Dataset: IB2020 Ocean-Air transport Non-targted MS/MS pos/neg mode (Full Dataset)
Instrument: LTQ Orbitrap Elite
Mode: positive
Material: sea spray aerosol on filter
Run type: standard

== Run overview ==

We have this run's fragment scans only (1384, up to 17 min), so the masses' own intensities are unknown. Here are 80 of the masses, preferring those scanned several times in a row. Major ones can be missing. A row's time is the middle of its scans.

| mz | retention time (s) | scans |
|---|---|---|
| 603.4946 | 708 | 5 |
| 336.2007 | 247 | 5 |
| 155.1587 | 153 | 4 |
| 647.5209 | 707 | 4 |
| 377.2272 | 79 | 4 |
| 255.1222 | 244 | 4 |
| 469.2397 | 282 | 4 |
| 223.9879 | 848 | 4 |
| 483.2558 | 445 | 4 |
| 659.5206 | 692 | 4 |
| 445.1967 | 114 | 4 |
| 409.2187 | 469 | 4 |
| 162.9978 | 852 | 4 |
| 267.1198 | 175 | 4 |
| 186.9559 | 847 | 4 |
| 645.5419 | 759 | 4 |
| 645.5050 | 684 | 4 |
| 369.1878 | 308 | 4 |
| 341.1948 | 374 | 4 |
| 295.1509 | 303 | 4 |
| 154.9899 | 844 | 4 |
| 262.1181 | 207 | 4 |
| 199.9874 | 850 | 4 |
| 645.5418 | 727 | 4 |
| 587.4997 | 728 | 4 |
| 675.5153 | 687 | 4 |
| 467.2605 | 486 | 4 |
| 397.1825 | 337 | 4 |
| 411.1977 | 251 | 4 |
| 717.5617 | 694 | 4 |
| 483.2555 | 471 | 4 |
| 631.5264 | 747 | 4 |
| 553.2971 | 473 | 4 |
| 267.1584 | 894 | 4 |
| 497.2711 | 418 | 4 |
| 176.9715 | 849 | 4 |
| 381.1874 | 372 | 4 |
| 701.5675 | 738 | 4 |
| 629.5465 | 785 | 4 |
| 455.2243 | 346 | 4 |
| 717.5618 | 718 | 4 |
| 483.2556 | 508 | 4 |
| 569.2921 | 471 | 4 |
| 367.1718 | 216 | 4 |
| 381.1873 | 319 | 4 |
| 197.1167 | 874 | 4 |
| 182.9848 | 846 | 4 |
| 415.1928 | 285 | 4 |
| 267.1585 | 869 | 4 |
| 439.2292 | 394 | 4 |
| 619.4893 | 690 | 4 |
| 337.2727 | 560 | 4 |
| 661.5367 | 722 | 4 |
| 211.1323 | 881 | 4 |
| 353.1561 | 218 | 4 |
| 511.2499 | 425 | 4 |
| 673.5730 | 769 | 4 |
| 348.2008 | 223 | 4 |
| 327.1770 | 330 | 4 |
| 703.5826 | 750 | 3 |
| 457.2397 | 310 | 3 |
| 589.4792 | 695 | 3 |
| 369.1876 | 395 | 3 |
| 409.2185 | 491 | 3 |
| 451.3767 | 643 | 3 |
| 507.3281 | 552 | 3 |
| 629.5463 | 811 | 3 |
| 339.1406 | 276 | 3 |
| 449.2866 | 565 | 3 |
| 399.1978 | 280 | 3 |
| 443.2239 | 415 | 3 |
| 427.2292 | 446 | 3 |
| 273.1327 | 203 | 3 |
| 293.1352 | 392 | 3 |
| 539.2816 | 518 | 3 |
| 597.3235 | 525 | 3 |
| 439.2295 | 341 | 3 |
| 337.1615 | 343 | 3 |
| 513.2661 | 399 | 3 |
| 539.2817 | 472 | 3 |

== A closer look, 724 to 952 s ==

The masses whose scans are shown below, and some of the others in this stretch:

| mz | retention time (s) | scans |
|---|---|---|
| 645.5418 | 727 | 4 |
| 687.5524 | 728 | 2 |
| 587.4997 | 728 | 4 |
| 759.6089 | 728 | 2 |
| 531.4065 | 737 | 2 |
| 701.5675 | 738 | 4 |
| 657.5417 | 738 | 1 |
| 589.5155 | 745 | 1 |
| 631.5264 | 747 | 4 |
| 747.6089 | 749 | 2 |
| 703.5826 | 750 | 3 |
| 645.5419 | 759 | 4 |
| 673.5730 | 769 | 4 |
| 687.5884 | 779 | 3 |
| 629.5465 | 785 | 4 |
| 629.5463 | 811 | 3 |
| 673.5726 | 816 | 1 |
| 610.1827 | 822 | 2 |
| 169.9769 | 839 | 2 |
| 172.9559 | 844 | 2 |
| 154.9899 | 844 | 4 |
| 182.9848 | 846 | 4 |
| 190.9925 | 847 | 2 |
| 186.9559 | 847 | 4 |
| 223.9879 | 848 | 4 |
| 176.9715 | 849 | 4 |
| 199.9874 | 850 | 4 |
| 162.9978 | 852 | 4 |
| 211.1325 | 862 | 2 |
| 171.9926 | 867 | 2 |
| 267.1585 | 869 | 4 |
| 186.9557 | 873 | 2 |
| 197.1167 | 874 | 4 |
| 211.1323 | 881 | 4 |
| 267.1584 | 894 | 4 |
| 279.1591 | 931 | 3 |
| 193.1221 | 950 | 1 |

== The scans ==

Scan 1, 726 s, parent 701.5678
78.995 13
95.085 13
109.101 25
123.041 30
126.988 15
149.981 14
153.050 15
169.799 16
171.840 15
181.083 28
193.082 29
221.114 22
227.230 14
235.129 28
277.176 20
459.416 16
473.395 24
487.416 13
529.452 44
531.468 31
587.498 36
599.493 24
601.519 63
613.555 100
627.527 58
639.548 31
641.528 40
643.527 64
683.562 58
Low-mass fragments fit 109.101 C8H13+, 95.085 C7H11+.

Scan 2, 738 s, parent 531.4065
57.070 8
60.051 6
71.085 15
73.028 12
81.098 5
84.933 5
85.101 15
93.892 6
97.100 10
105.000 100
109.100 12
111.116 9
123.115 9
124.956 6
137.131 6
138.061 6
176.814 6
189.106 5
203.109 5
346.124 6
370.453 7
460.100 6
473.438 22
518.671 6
Likely Didodecyl 3,3'-sulphinylbispropionate, CCCCCCCCCCCCOC(=O)CC[S+]([O-])CCC(=O)OCCCCCCCCCCCC or a close isomer (C30H58O5S, [M+H]+).
Peak assignments:
- 57.070 C4H9+
- 71.085 C5H11+
- 73.028 C3H5O2+
- 85.101 C6H13+
- 97.100 C7H13+
- 105.000 C3H5O2S+
- 109.100 C8H13+
- 111.116 C8H15+
- 137.131 C10H17+
- 203.109 C10H19O2S+

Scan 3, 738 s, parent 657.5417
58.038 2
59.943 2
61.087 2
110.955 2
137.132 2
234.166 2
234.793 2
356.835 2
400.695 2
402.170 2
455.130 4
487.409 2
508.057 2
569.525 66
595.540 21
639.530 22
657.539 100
Reads as inorganic or metal-containing ion.

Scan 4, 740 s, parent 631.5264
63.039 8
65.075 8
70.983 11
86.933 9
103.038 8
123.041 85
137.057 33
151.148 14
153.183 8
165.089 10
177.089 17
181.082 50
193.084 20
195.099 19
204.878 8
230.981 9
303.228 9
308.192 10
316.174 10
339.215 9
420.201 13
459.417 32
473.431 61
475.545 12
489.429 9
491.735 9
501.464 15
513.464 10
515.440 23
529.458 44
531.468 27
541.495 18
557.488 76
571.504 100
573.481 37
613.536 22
Neutral losses: C2H4O2 to 571.504. Low-mass fragments fit 151.148 C11H19+, 103.038 C4H7O3+.

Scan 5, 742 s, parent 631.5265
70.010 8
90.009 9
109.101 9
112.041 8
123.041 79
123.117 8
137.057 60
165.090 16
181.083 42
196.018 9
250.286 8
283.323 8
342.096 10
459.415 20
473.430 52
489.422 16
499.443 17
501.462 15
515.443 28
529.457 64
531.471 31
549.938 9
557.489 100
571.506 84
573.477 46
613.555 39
Neutral losses: C2H4O2 to 571.506. Low-mass fragments fit 123.117 C9H15+, 109.101 C8H13+.

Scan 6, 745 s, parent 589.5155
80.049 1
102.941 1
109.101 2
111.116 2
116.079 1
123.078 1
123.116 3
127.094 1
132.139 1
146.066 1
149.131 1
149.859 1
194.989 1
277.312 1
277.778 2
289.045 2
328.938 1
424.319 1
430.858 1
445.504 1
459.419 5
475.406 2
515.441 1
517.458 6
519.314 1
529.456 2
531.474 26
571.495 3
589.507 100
Low-mass fragments fit 123.116 C9H15+, 111.116 C8H15+, 109.101 C8H13+, 80.049 C5H6N+.

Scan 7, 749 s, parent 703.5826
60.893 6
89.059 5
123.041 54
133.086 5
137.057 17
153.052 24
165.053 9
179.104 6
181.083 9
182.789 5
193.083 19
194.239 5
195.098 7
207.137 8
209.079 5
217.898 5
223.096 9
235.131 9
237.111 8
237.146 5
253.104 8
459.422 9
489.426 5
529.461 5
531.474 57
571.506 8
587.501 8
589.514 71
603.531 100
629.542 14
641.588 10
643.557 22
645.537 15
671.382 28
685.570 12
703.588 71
Neutral losses: H2O to 685.570. Low-mass fragments fit 133.086 C6H13O3+, 89.059 C4H9O2+. Ranked ion formulas (unconfirmed): C42H80NaO6+ 0.10.

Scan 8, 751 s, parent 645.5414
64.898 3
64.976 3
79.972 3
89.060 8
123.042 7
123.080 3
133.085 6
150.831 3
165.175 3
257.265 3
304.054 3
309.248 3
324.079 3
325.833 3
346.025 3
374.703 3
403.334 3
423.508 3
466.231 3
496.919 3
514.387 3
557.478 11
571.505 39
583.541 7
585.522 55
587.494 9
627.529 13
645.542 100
Tentative composition C39H74NaO5+.
Peak assignments:
- 583.541 C38H72NaO2+ loss of CH2O3
- 627.529 C39H72NaO4+ loss of H2O
- 645.542 C39H74NaO5+ precursor

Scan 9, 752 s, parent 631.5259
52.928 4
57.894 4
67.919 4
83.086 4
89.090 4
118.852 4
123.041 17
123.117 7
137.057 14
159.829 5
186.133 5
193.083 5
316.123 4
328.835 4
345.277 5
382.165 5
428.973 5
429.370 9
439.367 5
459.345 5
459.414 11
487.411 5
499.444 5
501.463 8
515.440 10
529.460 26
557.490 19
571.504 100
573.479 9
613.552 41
Neutral losses: C2H4O2 to 571.504. Low-mass fragments fit 123.117 C9H15+.

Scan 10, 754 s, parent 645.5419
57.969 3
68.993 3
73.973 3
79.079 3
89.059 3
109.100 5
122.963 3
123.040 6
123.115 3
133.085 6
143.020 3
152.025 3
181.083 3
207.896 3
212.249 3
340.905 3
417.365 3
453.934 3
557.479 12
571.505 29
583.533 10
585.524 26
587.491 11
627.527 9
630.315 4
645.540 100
Tentative composition C39H74NaO5+.
Peak assignments:
- 109.100 C8H13+
- 181.083 C8H14NaO3+
- 627.527 C39H72NaO4+ loss of H2O
- 645.540 C39H74NaO5+ precursor

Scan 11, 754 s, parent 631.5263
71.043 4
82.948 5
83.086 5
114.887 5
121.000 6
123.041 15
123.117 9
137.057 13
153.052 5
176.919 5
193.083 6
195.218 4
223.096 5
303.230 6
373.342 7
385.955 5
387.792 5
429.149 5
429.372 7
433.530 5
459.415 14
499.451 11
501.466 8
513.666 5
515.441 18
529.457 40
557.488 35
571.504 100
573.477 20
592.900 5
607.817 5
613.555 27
Neutral losses: C2H4O2 to 571.504. Low-mass fragments fit 123.117 C9H15+.

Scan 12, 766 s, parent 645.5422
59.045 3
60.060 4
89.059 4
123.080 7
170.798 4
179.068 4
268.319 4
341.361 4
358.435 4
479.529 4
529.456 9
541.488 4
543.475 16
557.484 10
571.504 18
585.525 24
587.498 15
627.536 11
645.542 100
Tentative composition C39H74NaO5+.
Peak assignments:
- 179.068 C8H12NaO3+
- 529.456 C33H62NaO3+
- 585.525 C39H69O3+
- 645.542 C39H74NaO5+ precursor

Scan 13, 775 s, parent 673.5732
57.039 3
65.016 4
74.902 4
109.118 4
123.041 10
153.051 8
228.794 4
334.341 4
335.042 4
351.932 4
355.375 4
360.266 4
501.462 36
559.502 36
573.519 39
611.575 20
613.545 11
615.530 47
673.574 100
Tentative composition C41H78NaO5+.
Peak assignments:
- 153.051 C6H10NaO3+
- 559.502 C35H68NaO3+
- 611.575 C40H76NaO2+ loss of CH2O3
- 673.574 C41H78NaO5+ precursor

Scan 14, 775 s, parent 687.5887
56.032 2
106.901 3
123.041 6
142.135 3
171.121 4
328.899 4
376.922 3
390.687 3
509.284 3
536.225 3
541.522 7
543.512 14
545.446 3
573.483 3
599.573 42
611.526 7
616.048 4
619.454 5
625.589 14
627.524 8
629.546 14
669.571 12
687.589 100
Ranked ion formulas (unconfirmed): C39H79N2O7+ 0.10.

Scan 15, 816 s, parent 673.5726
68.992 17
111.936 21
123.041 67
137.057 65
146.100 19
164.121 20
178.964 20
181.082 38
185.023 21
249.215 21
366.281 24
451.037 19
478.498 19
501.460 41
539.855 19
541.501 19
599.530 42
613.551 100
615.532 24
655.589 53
Tentative composition C38H77N2O7+. Another ion of the same compound would help confirm this.

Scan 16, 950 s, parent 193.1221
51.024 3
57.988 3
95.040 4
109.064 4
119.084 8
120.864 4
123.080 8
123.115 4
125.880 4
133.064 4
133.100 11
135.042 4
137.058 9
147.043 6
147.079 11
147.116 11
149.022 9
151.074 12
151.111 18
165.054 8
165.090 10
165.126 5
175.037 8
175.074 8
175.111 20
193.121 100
Composition C12H17O2+; not identified further.
Peak assignments:
- 51.024 C4H3+
- 109.064 C7H9O+ loss of C5H8O
- 119.084 C9H11+ loss of C3H6O2
- 133.064 C9H9O+ loss of C3H8O
- 133.100 C10H13+ loss of C2H4O2
- 137.058 C8H9O2+ loss of C4H8
- 147.079 C10H11O+ loss of C2H6O
- 147.116 C11H15+ loss of CH2O2
- 151.074 C9H11O2+ loss of C3H6
- 151.111 C10H15O+ loss of C2H2O
- 165.090 C10H13O2+ loss of C2H4
- 165.126 C11H17O+ loss of CO
- 175.111 C12H15O+ loss of H2O
- 193.121 C12H17O2+ precursor

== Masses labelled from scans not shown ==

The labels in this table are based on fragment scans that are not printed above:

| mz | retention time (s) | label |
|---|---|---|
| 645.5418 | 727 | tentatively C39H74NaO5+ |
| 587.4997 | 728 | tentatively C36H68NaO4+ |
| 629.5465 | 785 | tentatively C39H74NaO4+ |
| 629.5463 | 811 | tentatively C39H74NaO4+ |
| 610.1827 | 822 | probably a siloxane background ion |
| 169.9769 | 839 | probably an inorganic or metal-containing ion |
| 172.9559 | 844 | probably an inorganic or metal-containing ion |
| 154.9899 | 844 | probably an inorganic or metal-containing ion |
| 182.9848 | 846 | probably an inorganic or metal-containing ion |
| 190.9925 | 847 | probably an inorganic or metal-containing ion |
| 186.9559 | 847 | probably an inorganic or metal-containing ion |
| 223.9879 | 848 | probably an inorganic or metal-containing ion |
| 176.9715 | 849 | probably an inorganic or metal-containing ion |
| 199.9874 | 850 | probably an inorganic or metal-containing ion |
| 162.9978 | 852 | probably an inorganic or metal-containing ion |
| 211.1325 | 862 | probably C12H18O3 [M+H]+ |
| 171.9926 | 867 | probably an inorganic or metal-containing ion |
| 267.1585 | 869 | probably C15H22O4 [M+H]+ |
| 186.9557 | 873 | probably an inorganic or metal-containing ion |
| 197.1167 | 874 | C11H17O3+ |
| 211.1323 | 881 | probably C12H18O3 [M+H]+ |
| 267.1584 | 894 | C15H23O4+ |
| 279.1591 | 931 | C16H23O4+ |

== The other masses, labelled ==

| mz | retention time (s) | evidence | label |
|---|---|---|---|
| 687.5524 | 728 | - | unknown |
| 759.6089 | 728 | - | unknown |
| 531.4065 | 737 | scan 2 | likely Didodecyl 3,3'-sulphinylbispropionate or an isomer, C30H58O5S [M+H]+, usually a lab contaminant |
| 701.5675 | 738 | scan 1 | unknown |
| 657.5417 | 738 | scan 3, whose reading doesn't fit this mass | unknown |
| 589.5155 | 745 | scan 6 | unknown |
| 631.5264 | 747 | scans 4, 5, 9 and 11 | unknown |
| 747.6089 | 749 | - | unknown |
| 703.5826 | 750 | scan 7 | unknown |
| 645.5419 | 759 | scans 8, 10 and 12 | tentatively C39H74NaO5+ |
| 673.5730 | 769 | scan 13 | tentatively C41H78NaO5+ |
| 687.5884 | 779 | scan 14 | unknown |
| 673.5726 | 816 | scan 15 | tentatively C38H77N2O7+ |
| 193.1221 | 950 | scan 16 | C12H17O2+ |